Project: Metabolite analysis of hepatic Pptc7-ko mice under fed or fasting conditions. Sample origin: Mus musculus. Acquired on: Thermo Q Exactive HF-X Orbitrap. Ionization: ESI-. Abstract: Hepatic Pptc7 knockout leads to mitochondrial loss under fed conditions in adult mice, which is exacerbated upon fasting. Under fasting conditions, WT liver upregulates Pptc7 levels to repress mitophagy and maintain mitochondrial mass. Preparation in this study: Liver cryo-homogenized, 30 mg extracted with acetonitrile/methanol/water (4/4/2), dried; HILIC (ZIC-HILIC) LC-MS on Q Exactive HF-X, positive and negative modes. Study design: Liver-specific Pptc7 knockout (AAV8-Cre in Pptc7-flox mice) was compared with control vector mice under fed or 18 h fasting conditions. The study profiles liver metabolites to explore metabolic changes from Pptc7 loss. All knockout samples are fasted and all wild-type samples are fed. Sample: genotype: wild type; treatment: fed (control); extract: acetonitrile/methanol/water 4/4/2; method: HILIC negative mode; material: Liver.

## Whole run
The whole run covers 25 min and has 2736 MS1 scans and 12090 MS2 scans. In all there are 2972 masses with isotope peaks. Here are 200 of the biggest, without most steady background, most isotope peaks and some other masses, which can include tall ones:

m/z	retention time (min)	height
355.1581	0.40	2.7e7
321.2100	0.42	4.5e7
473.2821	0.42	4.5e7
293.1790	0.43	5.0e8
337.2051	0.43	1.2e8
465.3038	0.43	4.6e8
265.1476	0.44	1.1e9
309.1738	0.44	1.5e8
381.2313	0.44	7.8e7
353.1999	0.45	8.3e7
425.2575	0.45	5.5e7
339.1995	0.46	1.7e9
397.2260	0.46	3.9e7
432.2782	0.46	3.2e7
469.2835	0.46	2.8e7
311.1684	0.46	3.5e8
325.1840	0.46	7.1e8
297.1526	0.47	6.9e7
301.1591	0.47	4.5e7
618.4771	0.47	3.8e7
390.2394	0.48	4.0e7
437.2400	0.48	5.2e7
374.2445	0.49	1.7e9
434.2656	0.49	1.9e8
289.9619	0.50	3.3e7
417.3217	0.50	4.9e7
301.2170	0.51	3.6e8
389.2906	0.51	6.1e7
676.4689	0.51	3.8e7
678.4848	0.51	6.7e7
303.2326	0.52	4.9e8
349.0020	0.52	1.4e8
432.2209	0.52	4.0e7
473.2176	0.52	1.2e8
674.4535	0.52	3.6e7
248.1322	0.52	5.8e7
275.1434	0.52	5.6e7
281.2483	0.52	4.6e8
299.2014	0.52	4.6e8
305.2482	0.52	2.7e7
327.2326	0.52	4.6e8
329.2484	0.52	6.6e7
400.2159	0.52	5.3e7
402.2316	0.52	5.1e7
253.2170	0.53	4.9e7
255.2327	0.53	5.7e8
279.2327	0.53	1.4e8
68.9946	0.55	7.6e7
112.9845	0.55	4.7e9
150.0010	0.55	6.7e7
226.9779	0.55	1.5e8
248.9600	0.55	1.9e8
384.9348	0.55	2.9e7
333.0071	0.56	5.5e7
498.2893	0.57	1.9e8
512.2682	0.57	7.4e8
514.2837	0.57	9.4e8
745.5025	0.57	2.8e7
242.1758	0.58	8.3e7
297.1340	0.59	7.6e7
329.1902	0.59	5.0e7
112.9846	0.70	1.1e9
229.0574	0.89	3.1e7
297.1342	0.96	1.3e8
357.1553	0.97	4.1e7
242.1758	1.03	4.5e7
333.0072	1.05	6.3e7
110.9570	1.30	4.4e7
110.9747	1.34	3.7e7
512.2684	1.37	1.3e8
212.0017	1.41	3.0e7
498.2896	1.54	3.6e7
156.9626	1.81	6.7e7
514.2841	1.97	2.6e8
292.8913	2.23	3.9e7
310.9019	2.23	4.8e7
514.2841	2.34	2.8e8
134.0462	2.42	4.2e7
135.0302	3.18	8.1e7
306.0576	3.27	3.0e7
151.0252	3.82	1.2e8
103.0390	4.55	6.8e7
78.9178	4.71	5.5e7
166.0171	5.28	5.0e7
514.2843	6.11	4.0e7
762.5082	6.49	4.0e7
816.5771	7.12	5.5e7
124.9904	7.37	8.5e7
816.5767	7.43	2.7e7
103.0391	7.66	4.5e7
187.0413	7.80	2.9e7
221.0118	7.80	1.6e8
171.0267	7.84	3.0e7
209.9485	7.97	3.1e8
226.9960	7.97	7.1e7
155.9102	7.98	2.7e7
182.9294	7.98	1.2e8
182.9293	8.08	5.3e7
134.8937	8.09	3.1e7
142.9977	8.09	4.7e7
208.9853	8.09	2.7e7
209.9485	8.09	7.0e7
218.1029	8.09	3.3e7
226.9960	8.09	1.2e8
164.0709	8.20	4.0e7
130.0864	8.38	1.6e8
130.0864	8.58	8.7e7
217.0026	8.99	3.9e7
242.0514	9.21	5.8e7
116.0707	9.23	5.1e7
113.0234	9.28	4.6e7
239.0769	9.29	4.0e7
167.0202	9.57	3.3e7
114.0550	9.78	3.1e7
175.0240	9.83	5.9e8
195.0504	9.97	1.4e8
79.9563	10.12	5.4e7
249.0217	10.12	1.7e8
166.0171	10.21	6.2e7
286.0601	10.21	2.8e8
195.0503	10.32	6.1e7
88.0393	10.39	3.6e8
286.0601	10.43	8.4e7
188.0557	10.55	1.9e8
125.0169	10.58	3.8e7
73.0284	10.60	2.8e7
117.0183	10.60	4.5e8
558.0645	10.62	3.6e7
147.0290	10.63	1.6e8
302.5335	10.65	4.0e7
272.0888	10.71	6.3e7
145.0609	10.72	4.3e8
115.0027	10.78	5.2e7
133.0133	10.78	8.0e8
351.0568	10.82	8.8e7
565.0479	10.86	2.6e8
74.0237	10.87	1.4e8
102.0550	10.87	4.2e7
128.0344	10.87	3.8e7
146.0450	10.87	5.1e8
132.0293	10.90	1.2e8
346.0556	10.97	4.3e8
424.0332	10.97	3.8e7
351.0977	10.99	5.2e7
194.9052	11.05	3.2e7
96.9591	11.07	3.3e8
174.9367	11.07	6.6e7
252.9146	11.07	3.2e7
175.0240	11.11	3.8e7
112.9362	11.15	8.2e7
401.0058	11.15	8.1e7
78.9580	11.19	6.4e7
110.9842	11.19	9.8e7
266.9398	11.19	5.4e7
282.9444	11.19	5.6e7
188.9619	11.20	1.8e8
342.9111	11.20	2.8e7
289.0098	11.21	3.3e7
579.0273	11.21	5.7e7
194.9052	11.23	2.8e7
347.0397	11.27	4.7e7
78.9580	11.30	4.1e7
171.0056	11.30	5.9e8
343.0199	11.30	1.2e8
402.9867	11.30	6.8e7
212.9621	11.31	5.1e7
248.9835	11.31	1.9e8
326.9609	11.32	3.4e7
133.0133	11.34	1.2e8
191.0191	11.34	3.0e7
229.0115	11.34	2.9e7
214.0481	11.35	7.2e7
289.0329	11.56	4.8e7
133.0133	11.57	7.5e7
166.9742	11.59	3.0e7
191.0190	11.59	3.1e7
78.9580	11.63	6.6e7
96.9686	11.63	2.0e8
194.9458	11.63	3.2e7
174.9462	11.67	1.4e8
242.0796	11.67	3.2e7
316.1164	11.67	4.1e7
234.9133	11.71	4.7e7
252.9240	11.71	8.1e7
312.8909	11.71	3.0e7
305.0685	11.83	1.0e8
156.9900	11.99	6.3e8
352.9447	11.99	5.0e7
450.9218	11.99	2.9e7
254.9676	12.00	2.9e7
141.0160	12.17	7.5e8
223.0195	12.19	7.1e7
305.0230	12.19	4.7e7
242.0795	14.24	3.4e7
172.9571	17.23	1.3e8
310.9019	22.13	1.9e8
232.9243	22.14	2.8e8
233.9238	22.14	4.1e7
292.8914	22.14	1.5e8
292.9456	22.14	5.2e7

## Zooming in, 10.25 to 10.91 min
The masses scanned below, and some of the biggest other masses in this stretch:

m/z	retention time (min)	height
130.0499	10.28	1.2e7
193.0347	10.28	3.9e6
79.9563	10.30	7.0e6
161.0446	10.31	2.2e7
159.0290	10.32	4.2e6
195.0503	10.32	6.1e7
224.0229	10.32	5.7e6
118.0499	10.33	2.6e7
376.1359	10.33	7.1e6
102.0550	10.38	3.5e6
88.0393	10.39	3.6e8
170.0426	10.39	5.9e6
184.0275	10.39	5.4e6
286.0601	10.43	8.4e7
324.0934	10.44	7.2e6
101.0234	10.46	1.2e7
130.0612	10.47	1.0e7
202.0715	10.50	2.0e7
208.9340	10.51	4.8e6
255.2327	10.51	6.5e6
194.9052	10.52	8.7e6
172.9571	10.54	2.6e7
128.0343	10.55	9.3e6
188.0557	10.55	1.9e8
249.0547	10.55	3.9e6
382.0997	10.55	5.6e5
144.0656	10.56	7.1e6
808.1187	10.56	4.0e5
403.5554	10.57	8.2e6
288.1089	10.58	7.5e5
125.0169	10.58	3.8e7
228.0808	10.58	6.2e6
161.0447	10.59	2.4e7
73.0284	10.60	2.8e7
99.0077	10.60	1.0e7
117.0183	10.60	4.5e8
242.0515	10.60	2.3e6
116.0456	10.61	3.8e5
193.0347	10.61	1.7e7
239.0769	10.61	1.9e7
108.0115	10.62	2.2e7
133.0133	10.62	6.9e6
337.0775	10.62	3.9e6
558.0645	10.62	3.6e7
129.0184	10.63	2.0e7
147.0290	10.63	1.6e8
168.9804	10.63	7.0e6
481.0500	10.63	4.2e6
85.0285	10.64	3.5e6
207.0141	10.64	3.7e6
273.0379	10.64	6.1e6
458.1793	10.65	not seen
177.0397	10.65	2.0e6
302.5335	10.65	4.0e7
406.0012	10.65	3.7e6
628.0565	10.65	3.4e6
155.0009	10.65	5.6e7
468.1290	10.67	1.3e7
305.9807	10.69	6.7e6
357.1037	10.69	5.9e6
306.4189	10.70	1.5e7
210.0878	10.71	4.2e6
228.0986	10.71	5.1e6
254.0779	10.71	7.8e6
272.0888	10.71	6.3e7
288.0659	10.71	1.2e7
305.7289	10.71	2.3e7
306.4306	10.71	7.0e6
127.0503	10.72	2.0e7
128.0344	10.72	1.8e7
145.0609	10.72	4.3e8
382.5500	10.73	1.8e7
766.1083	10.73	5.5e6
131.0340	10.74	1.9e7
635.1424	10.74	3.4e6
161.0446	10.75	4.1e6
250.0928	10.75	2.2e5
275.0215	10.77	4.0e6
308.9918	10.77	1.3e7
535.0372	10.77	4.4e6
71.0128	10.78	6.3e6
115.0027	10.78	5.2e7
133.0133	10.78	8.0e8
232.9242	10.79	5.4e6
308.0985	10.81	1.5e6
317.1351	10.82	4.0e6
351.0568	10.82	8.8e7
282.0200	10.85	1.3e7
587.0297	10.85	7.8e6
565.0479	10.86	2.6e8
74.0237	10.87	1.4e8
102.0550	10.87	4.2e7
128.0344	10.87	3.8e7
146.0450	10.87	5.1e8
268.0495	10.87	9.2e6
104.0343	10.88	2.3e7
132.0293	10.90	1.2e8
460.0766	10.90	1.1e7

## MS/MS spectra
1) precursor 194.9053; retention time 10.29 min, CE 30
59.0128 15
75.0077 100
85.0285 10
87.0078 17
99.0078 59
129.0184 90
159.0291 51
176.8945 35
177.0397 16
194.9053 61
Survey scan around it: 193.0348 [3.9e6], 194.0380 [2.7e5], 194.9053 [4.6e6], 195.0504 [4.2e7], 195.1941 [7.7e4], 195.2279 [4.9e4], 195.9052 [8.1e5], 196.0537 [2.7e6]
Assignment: Losses from the precursor: H2O to 176.8945. The spectrum may be mixed.

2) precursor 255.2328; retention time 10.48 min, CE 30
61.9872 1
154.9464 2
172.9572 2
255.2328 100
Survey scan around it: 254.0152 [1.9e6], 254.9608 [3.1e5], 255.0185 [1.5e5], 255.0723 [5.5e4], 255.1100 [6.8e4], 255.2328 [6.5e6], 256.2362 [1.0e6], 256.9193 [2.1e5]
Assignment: Composition C16H31O2-; not identified further.

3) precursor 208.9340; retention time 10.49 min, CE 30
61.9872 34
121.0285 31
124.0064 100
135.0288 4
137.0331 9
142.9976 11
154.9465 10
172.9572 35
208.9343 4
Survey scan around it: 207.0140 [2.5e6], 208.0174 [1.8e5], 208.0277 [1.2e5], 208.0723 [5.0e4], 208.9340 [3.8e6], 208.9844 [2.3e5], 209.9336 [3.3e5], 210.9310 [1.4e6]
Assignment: Losses from the precursor: HCl to 172.9572.

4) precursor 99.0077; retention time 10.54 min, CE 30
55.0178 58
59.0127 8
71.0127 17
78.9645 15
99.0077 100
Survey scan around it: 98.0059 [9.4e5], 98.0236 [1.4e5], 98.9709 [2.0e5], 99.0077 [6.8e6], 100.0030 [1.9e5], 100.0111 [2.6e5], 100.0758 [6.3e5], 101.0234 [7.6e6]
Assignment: Ion C4H3O3-, likely [M-H]- of C4H4O3; structure open. Confidence 0.80.
Peaks:
55.0178 = C3H3O-
71.0127 = C3H3O2-
99.0077 = C4H3O3- (precursor)
Structure candidates for C4H4O3 [M-H]-, most likely first:
Succinic anhydride, O=C1CCC(=O)O1 0.16
other 0.84

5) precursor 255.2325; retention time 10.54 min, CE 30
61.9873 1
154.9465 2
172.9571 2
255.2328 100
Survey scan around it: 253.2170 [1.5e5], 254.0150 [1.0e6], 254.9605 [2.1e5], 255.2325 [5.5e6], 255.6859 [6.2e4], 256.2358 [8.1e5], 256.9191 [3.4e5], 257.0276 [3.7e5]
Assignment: Composition C16H31O2-; not identified further. May be an in-source fragment.

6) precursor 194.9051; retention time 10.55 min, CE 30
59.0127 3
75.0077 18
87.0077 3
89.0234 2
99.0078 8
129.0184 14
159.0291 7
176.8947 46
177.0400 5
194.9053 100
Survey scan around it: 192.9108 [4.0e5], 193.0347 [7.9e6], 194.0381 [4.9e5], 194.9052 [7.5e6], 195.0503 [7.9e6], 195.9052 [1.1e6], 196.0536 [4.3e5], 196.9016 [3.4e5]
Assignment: Reads as inorganic or metal-containing ion. A better scan would help confirm this. Confidence 0.78. The spectrum may be mixed.

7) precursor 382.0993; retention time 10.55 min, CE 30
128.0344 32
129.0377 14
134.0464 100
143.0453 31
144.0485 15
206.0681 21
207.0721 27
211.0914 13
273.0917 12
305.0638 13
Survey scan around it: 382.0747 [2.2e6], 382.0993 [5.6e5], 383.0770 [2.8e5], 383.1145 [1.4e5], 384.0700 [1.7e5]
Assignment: Composition C14H16N5O8-; not identified further. A better scan would help confirm this. Confidence 0.94. The spectrum may be mixed.
Peaks:
128.0344 = C5H6NO3-
134.0464 = C5H4N5-
143.0453 = C5H7N2O3-
207.0721 = C5H11N4O5-
305.0638 = C13H11N3O6-•

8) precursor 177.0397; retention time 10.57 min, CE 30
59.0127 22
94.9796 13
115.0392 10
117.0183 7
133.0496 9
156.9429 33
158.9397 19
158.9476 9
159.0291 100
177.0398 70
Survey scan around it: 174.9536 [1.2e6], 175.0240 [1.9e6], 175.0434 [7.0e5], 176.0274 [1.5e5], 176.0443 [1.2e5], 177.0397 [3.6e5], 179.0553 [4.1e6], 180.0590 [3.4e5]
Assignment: Tentative composition C6H9O6-. This ion alone may not settle the call. Confidence 0.88.
Peaks:
59.0127 = C2H3O2-
115.0392 = C5H7O3-
117.0183 = C4H5O4-
133.0496 = C5H9O4-
159.0291 = C6H7O5-
177.0398 = C6H9O6- (precursor)

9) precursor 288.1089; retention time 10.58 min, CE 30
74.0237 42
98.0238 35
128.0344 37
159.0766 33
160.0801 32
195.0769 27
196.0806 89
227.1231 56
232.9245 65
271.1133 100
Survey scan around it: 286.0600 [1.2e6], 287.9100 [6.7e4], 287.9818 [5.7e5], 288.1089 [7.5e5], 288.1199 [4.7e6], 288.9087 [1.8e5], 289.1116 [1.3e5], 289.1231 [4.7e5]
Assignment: No confident match or formula. The spectrum may be mixed.

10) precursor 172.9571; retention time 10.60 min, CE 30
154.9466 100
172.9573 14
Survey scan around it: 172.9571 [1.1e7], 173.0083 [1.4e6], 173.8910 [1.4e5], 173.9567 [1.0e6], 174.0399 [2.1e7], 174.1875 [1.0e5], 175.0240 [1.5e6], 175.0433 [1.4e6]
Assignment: Reads as inorganic or metal-containing ion. Confidence 0.80.

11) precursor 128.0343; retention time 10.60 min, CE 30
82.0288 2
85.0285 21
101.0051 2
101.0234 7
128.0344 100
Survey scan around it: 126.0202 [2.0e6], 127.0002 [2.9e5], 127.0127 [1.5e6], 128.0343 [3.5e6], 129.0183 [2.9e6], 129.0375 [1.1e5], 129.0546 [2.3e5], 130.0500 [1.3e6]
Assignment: Tentative composition C5H6NO3-. The call may need more than this one scan. Confidence 0.70.
Peaks:
82.0288 = C4H4NO-
85.0285 = C4H5O2-
101.0234 = C4H5O3-
128.0344 = C5H6NO3- (precursor)

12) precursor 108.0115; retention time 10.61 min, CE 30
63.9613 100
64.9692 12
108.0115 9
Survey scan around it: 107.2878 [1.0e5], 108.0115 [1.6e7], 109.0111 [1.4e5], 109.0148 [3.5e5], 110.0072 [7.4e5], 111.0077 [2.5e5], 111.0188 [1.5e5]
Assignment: Likely Hypotaurine, NCCS(=O)O (C2H7NO2S, [M-H]-). Confidence 0.72.
Peaks:
64.9692 = HO2S-
108.0115 = C2H6NO2S- (precursor)
Structure candidates for C2H7NO2S [M-H]-, most likely first:
Hypotaurine, NCCS(=O)O 0.72
[methyl(sulfino)amino]methane, CN(C)S(=O)O 0.13
CCN[SH](=O)=O 0.03
other 0.12

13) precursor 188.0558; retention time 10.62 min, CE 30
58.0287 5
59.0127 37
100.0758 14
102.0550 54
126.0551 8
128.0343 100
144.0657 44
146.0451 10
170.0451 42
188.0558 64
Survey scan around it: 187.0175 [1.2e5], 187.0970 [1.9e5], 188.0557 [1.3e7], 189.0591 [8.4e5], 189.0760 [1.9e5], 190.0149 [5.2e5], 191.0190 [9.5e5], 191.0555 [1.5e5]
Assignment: C7H11NO5, seen as [M-H]-. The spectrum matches N-acetyl-dl-glutamic acid, O=C(O)CCC(N=C(C)O)C(=O)O (MSI level 2).
Peaks:
58.0287 = C2H4NO-
59.0127 = C2H3O2- acetate or sugar cross-ring ion
100.0758 = C5H10NO-
102.0550 = C4H8NO2-
126.0551 = C6H8NO2-
128.0343 = C5H6NO3- from *CC(N=C(C)O)C(=O)O
144.0657 = C6H10NO3-
146.0451 = C5H8NO4-
170.0451 = C7H8NO4-
188.0558 = C7H10NO5- (precursor)

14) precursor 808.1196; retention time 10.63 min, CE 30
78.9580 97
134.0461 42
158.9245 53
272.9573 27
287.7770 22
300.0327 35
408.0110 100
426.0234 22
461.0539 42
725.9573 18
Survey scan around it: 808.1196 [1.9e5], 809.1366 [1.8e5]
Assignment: [M-H]- of C23H38N7O17P3S: Acetyl-CoA, CC(=O)SCCNC(=O)CCNC(=O)C(O)C(C)(C)COP(=O)(O)OP(=O)(O)OCC1OC(n2cnc3c(N)ncnc32)C(O)C1OP(=O)(O)O, or an isomer much like it. Confidence 1.00.
Peaks:
78.9580 = O3P-
134.0461 = C5H4N5-
Structure candidates for C23H38N7O17P3S [M-H]-, most likely first:
Acetyl-CoA, CC(=O)SCCNC(=O)CCNC(=O)C(O)C(C)(C)COP(=O)(O)OP(=O)(O)OCC1OC(n2cnc3c(N)ncnc32)C(O)C1OP(=O)(O)O 0.14
CC(=O)SCCNC(=O)CCNC(=O)C(O)C(C)(C)COP(=O)(O)OP(=O)(O)OCC1OC(n2cnc3c(N)ncnc32)C(OP(=O)(O)O)C1O 0.12
CC(C)(COP(=O)(O)OP(=O)(O)OCC1OC(n2cnc3c(N)ncnc32)C(O)C1OP(=O)(O)O)C(O)C(=O)NCCC(=O)NCCSCC=O 0.12
other 0.62

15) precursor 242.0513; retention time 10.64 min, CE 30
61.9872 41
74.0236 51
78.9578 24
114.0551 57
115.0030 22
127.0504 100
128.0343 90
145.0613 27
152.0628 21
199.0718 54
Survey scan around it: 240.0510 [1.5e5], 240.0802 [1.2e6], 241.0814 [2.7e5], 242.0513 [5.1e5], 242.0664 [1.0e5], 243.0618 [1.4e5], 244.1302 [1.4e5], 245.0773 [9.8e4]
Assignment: Losses from the precursor: C6H12O6 to 61.9872.

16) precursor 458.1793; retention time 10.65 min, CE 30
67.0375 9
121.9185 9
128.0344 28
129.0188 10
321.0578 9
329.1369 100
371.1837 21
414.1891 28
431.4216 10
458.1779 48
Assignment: Tentative composition C20H24N7O6-. Confidence 0.70.
Peaks:
128.0344 = C5H6NO3-
321.0578 = C11H9N6O6-
458.1779 = C20H24N7O6- (precursor)

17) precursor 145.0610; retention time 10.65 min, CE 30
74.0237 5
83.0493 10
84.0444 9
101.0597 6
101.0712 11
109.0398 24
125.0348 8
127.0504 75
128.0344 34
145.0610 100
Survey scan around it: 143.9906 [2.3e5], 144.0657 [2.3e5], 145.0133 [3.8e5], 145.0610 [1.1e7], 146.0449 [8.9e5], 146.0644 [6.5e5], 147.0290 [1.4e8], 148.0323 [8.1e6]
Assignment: Neutral formula C5H10N2O3 ([M-H]-); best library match Glutamine, SMILES NC(=O)CCC(N)C(=O)O. Could also be Ala-gly (CC(N)C(=O)NCC(=O)O).
Peaks:
74.0237 = C2H4NO2-
84.0444 = C4H6NO-
101.0712 = C4H9N2O-
109.0398 = C5H5N2O-
127.0504 = C5H7N2O2-
128.0344 = C5H6NO3-
145.0610 = C5H9N2O3- (precursor)

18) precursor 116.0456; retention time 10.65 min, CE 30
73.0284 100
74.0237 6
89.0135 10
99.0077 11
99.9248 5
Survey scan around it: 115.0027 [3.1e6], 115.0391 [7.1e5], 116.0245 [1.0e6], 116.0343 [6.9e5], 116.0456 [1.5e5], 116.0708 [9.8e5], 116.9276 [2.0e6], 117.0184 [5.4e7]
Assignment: Formula candidates: C3H6N3O2- 0.18. The spectrum may be mixed.

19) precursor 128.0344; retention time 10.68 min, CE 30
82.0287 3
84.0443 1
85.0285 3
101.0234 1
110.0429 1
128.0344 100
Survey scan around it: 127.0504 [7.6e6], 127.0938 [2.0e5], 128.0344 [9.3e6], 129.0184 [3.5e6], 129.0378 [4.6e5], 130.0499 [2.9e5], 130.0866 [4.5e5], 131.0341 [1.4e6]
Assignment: Tentative composition C5H6NO3-. A better scan would help confirm this. Confidence 0.87.
Peaks:
82.0287 = C4H4NO-
84.0443 = C4H6NO-
85.0285 = C4H5O2-
101.0234 = C4H5O3-
128.0344 = C5H6NO3- (precursor)

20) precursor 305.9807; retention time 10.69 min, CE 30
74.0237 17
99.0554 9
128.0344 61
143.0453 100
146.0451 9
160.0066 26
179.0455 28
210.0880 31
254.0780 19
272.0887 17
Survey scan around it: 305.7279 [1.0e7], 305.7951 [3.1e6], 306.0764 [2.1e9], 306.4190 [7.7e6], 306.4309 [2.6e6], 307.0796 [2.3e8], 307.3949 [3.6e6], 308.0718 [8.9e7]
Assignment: Not annotated. The spectrum may be mixed.

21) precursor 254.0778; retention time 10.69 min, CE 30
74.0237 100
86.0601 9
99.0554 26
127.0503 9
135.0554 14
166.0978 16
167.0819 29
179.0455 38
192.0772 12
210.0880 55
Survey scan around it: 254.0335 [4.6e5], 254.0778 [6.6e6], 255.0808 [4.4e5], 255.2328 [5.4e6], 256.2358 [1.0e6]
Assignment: Composition C10H12N3O5-; not identified further. Confidence 0.95.
Peaks:
74.0237 = C2H4NO2-
86.0601 = C4H8NO-
99.0554 = C4H7N2O-
127.0503 = C5H7N2O2-
135.0554 = C7H7N2O-
166.0978 = C8H12N3O-
167.0819 = C8H11N2O2-
179.0455 = C8H7N2O3-
192.0772 = C9H10N3O2-
210.0880 = C9H12N3O3-

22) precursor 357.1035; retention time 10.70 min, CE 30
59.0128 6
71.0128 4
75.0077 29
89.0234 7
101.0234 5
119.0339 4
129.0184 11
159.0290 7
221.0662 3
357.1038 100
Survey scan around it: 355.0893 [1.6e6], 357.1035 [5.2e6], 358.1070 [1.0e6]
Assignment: Lactobionic acid, C12H22O12, [M-H]-, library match (level 2). SMILES OCC(O)C(OC1OC(CO)C(O)C(O)C1O)C(O)C(O)C(=O)O Isomers are not excluded.
Peaks:
59.0128 = C2H3O2-
71.0128 = C3H3O2-
75.0077 = C2H3O3-
89.0234 = C3H5O3-
101.0234 = C4H5O3-
119.0339 = C4H7O4-
129.0184 = C5H5O4-
159.0290 = C6H7O5-
221.0662 = C8H13O7-
357.1038 = C12H21O12- (precursor)

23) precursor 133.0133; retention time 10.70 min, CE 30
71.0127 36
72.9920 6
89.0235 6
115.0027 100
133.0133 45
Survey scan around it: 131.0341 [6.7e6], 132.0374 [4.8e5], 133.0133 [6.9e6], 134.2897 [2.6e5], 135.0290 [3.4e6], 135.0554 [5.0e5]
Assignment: Tentatively Malic acid, O=C(O)CC(O)C(=O)O (C4H6O5, [M-H]-). Confidence 0.55.
Peaks:
71.0127 = C3H3O2-
72.9920 = C2HO3-
89.0235 = C3H5O3-
115.0027 = C4H3O4-
133.0133 = C4H5O5- (precursor)
Structure candidates for C4H6O5 [M-H]-, most likely first:
Malic acid, O=C(O)CC(O)C(=O)O 0.55
2,3-dihydroxy-4-oxobutanoic acid, O=CC(O)C(O)C(=O)O 0.03
other 0.42

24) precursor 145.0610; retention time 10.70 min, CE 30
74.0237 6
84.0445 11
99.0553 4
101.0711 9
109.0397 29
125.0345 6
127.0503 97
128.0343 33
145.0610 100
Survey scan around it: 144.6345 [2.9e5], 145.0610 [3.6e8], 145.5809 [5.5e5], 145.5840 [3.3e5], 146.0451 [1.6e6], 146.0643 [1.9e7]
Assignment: Putatively Glutamine (C5H10N2O3, [M-H]-): NC(=O)CCC(N)C(=O)O Alternative with the same formula: Ala-gly (CC(N)C(=O)NCC(=O)O).
Peaks:
74.0237 = C2H4NO2-
84.0445 = C4H6NO-
99.0553 = C4H7N2O-
101.0711 = C4H9N2O-
109.0397 = C5H5N2O-
127.0503 = C5H7N2O2-
128.0343 = C5H6NO3-
145.0610 = C5H9N2O3- (precursor)

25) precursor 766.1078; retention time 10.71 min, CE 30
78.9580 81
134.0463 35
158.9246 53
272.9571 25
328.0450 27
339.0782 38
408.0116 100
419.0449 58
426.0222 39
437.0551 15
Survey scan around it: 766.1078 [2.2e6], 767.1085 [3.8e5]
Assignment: Formula C21H36N7O16P3S, ion [M-H]-. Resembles Coenzyme a (CC(C)(COP(=O)(O)OP(=O)(O)OCC1OC(n2cnc3c(N)ncnc32)C(O)C1OP(=O)(O)O)C(O)C(=O)NCCC(=O)NCCS) but not peak for peak; possibly an isomer.
Peaks:
134.0463 = C5H4N5-

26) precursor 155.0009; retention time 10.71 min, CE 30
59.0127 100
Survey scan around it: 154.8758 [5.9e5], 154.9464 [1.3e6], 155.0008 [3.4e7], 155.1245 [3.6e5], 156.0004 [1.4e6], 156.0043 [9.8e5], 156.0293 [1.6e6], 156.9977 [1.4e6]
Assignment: Formula candidates: C3H7O5S- 0.76. The first would be C3H8O5S as [M-H]-.

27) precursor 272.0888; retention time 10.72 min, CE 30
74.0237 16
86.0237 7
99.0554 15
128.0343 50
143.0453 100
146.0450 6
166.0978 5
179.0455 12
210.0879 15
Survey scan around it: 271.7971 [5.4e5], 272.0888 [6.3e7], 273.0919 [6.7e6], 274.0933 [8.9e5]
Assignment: Composition C10H14N3O6-; not identified further. Confidence 1.00. Likely class: Carboxylic acids and derivatives.
Peaks:
74.0237 = C2H4NO2-
86.0237 = C3H4NO2-
99.0554 = C4H7N2O-
128.0343 = C5H6NO3-
143.0453 = C5H7N2O3-
146.0450 = C5H8NO4-
166.0978 = C8H12N3O-
179.0455 = C8H7N2O3-
210.0879 = C9H12N3O3-

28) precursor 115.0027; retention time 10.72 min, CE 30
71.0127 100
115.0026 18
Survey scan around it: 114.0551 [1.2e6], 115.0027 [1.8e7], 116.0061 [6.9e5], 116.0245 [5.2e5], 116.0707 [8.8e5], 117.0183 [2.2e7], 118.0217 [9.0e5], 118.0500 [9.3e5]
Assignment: Appears at about the same time as scan 23, and together they fit one molecule, C4H6O5, as [M-H]- there and [M-H-H2O]- here. The ion is then C4H3O4-.
Peaks:
71.0127 = C3H3O2-
115.0026 = C4H3O4- (precursor)

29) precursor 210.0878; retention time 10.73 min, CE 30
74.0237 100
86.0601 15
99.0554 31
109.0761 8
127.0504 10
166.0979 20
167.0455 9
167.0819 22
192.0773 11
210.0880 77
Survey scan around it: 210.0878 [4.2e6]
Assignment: Elutes with scan 21, whose fragments include this mass, so it may be a piece formed before the scan. Without that clue: Composition C9H12N3O3-; not identified further. Confidence 0.99.
Peaks:
74.0237 = C2H4NO2-
86.0601 = C4H8NO-
99.0554 = C4H7N2O-
109.0761 = C6H9N2-
127.0504 = C5H7N2O2-
166.0979 = C8H12N3O-
167.0455 = C7H7N2O3-
167.0819 = C8H11N2O2-
192.0773 = C9H10N3O2-
210.0880 = C9H12N3O3- (precursor)

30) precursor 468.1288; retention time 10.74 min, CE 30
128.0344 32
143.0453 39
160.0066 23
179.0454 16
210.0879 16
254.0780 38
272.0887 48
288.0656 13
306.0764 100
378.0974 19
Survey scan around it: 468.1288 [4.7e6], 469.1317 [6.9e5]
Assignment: Ion C16H26N3O11S-, likely [M-H]- of C16H27N3O11S; structure open. Confidence 0.86.
Peaks:
128.0344 = C5H6NO3-
143.0453 = C5H7N2O3-
160.0066 = C5H6NO3S-
179.0454 = C8H7N2O3-
378.0974 = C15H22O9S-•

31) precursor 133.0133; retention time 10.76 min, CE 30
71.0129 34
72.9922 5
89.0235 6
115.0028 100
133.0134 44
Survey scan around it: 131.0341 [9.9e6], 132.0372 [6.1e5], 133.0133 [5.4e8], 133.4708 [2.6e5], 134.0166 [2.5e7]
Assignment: Malic acid, C4H6O5, [M-H]-, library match (level 2). SMILES O=C(O)CC(O)C(=O)O Isomers are not excluded.
Peaks:
71.0129 = C3H3O2-
72.9922 = C2HO3-
89.0235 = C3H5O3-
115.0028 = C4H3O4-
133.0134 = C4H5O5- (precursor)

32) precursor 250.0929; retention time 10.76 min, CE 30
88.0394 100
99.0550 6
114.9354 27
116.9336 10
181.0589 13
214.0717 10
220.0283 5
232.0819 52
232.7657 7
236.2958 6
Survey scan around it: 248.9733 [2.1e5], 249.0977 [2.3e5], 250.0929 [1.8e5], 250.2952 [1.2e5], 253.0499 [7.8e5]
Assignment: Losses from the precursor: H2O to 232.0819, C6H10O5 to 88.0394.

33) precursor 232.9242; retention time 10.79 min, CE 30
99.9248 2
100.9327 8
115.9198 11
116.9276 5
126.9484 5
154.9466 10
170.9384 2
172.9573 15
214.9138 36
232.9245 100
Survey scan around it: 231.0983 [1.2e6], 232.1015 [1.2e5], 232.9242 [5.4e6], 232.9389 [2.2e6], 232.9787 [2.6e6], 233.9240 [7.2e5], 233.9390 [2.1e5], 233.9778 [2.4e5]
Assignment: Reads as inorganic or metal-containing ion. Confidence 0.80.

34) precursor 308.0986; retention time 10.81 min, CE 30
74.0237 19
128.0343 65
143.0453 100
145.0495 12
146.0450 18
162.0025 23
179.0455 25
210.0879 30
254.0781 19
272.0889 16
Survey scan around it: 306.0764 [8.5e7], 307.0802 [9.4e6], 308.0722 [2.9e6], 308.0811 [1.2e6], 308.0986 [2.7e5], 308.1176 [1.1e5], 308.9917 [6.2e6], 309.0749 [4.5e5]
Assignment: Losses from the precursor: C6H12O6 to 128.0343. The spectrum may be mixed.

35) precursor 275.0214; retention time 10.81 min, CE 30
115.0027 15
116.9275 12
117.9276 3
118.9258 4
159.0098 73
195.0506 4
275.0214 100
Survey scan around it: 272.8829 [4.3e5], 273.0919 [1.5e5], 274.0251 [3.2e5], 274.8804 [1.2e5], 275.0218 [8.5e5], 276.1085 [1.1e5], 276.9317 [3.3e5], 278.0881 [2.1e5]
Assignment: Formula candidates: C10H11O7S- 0.14.

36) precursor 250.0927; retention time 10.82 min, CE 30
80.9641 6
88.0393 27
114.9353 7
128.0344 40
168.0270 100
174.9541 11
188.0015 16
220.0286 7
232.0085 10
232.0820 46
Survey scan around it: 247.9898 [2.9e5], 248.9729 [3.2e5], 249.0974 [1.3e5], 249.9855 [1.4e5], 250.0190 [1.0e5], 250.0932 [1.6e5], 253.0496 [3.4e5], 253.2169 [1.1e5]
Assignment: Unassigned. The spectrum may be mixed.

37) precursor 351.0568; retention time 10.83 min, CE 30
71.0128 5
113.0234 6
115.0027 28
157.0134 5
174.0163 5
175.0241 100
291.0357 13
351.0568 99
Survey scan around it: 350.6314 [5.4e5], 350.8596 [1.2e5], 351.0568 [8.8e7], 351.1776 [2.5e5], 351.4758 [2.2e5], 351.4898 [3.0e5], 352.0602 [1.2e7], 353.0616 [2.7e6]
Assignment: Composition C12H15O12-; not identified further. Confidence 1.00.
Peaks:
71.0128 = C3H3O2-
113.0234 = C5H5O3-
115.0027 = C4H3O4-
157.0134 = C6H5O5-
175.0241 = C6H7O6-
351.0568 = C12H15O12- (precursor)

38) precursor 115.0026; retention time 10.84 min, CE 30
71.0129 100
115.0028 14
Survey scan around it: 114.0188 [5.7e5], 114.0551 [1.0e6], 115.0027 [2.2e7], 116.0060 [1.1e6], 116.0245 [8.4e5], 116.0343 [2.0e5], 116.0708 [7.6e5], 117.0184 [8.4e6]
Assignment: Appears at about the same time as scan 31, and the two masses fit one molecule, C4H6O5, as [M-H]- there and [M-H-H2O]- here. So this ion is probably C4H3O4-.
Peaks:
71.0129 = C3H3O2-
115.0028 = C4H3O4- (precursor)
Structure candidates for C4H4O4 [M-H]-, most likely first:
Fumaric acid, O=C(O)C=CC(=O)O 0.14
other 0.86

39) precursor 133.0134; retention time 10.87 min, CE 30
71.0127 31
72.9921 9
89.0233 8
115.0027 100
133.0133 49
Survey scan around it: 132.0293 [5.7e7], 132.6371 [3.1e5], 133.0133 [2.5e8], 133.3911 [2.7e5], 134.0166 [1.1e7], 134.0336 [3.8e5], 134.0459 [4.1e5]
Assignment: Tentatively Malic acid, O=C(O)CC(O)C(=O)O (C4H6O5, [M-H]-). Confidence 0.55.
Peaks:
71.0127 = C3H3O2-
72.9921 = C2HO3-
89.0233 = C3H5O3-
115.0027 = C4H3O4-
133.0133 = C4H5O5- (precursor)
Structure candidates for C4H6O5 [M-H]-, most likely first:
Malic acid, O=C(O)CC(O)C(=O)O 0.55
2,3-dihydroxy-4-oxobutanoic acid, O=CC(O)C(O)C(=O)O 0.03
other 0.42

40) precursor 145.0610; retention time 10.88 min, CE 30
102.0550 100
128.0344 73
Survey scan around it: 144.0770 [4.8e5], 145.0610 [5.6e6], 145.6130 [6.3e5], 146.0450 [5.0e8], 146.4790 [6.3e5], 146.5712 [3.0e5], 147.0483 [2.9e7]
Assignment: Likely Glutamine, NC(=O)CCC(N)C(=O)O (C5H10N2O3, [M-H]-). Confidence 0.83.
Peaks:
102.0550 = C4H8NO2-
128.0344 = C5H6NO3-
Structure candidates for C5H10N2O3 [M-H]-, most likely first:
Glutamine, NC(=O)CCC(N)C(=O)O 0.83
other 0.17

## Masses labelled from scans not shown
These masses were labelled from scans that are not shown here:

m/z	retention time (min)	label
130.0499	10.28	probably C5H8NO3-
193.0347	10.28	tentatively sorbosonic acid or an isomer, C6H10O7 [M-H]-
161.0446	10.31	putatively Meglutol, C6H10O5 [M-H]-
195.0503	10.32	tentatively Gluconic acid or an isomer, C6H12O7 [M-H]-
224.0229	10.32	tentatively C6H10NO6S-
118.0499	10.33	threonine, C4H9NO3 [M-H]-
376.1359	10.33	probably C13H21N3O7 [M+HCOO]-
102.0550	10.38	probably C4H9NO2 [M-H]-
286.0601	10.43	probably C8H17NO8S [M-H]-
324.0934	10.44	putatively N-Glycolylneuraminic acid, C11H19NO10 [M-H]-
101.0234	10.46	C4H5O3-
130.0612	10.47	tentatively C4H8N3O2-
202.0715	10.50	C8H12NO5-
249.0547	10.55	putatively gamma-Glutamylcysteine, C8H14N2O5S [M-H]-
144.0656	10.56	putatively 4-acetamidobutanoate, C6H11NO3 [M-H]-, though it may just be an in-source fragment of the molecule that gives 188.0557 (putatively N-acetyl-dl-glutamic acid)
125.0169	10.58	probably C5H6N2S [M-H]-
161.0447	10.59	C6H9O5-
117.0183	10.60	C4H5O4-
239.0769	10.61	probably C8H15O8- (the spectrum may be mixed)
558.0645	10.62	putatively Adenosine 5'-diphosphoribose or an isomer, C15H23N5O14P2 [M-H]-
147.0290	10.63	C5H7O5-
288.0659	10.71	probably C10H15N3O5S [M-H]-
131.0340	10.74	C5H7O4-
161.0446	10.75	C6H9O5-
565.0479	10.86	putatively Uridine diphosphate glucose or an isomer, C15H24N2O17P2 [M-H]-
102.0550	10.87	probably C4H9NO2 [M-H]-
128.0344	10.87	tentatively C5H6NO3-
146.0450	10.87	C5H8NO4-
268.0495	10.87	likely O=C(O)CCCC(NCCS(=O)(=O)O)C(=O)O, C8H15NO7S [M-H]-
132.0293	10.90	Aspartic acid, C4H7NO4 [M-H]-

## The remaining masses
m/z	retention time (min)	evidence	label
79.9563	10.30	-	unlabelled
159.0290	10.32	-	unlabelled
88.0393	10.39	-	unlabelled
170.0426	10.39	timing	probably [M-H+HCOONa]- of the molecule that gives 102.0550 (C4H9NO2)
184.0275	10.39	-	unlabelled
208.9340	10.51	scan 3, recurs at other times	unlabelled (perhaps background, or a peak's tail)
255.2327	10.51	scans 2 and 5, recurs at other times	probably C16H31O2- (perhaps background, or a peak's tail)
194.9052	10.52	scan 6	probably an inorganic or metal-containing ion
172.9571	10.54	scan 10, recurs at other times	probably an inorganic or metal-containing ion (perhaps background, or a peak's tail)
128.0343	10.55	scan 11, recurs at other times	tentatively C5H6NO3- (perhaps background, or a peak's tail)
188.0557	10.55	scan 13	putatively N-acetyl-dl-glutamic acid, C7H11NO5 [M-H]-
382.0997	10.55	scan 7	probably C14H16N5O8- (the spectrum may be mixed)
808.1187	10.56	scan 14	Acetyl-CoA or an isomer, C23H38N7O17P3S [M-H]-
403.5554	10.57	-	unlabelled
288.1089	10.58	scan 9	unlabelled
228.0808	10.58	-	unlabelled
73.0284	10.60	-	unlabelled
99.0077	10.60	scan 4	probably C4H4O3 [M-H]-
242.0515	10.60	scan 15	unlabelled
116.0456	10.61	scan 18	unlabelled
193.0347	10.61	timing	probably [M+HCOO]- of the molecule that gives 147.0290 (C5H8O5)
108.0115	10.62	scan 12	likely Hypotaurine, C2H7NO2S [M-H]-
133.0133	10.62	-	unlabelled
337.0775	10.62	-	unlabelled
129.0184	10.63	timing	probably [M-H-H2O]- of the molecule that gives 147.0290 (C5H8O5)
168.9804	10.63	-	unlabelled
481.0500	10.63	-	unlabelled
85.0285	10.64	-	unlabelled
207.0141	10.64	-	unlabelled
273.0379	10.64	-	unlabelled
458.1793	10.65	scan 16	tentatively C20H24N7O6- (not in the survey scan, so doubtful)
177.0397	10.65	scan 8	tentatively C6H9O6-
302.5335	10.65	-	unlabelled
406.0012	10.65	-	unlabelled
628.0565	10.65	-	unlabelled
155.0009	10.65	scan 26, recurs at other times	unlabelled (perhaps background, or a peak's tail)
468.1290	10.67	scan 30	probably C16H27N3O11S [M-H]-
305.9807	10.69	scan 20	unlabelled
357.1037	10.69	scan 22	putatively Lactobionic acid or an isomer, C12H22O12 [M-H]-
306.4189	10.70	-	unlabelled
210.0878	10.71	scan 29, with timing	C9H12N3O3-, probably an in-source fragment of the molecule that gives 272.0888 (C10H14N3O6-)
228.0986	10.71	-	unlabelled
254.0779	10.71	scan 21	C10H12N3O5-
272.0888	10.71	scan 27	C10H14N3O6-
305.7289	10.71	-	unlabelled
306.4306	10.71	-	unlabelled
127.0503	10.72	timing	probably [M-H-H2O]- of the molecule that gives 145.0609 (putatively Glutamine or an isomer)
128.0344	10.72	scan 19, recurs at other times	tentatively C5H6NO3- (perhaps background, or a peak's tail)
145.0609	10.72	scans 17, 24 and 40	putatively Glutamine or an isomer, C5H10N2O3 [M-H]-
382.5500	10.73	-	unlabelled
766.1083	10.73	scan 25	tentatively Coenzyme a or an isomer, C21H36N7O16P3S [M-H]-
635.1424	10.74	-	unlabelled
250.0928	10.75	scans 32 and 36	unlabelled
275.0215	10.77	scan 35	unlabelled
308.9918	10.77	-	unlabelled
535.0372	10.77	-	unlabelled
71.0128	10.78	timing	probably an in-source fragment of the molecule that gives 133.0133 (putatively Malic acid)
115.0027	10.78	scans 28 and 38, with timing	probably [M-H-H2O]- of the molecule that gives 133.0133 (putatively Malic acid)
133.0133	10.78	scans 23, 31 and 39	putatively Malic acid, C4H6O5 [M-H]-
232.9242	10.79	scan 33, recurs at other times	probably an inorganic or metal-containing ion (perhaps background, or a peak's tail)
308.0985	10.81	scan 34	unlabelled
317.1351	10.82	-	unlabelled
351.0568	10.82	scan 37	C12H15O12-
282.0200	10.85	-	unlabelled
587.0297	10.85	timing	probably [M+Na-2H]- of the molecule that gives 565.0479 (putatively Uridine diphosphate glucose or an isomer)
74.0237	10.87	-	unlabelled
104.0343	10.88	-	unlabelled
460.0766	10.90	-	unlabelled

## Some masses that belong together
- At 10.38 min, 2 masses probably come from one molecule, C4H9NO2: 102.0550 [M-H]- and 170.0426 [M-H+HCOONa]-.
- At 10.63 min, 3 masses probably come from one molecule, C5H8O5: 147.0290 [M-H]-, 193.0347 [M+HCOO]- and 129.0184 [M-H-H2O]-.
- At 10.72 min, 2 masses probably come from one molecule, putatively Glutamine or an isomer (C5H10N2O3): 145.0609 [M-H]- and 127.0503 [M-H-H2O]-.
- At 10.78 min, 3 masses probably come from one molecule, putatively Malic acid (C4H6O5): 133.0133 [M-H]-, 115.0027 [M-H-H2O]- and 71.0128 fragment.
- At 10.86 min, 2 masses probably come from one molecule, putatively Uridine diphosphate glucose or an isomer (C15H24N2O17P2): 565.0479 [M-H]- and 587.0297 [M+Na-2H]-.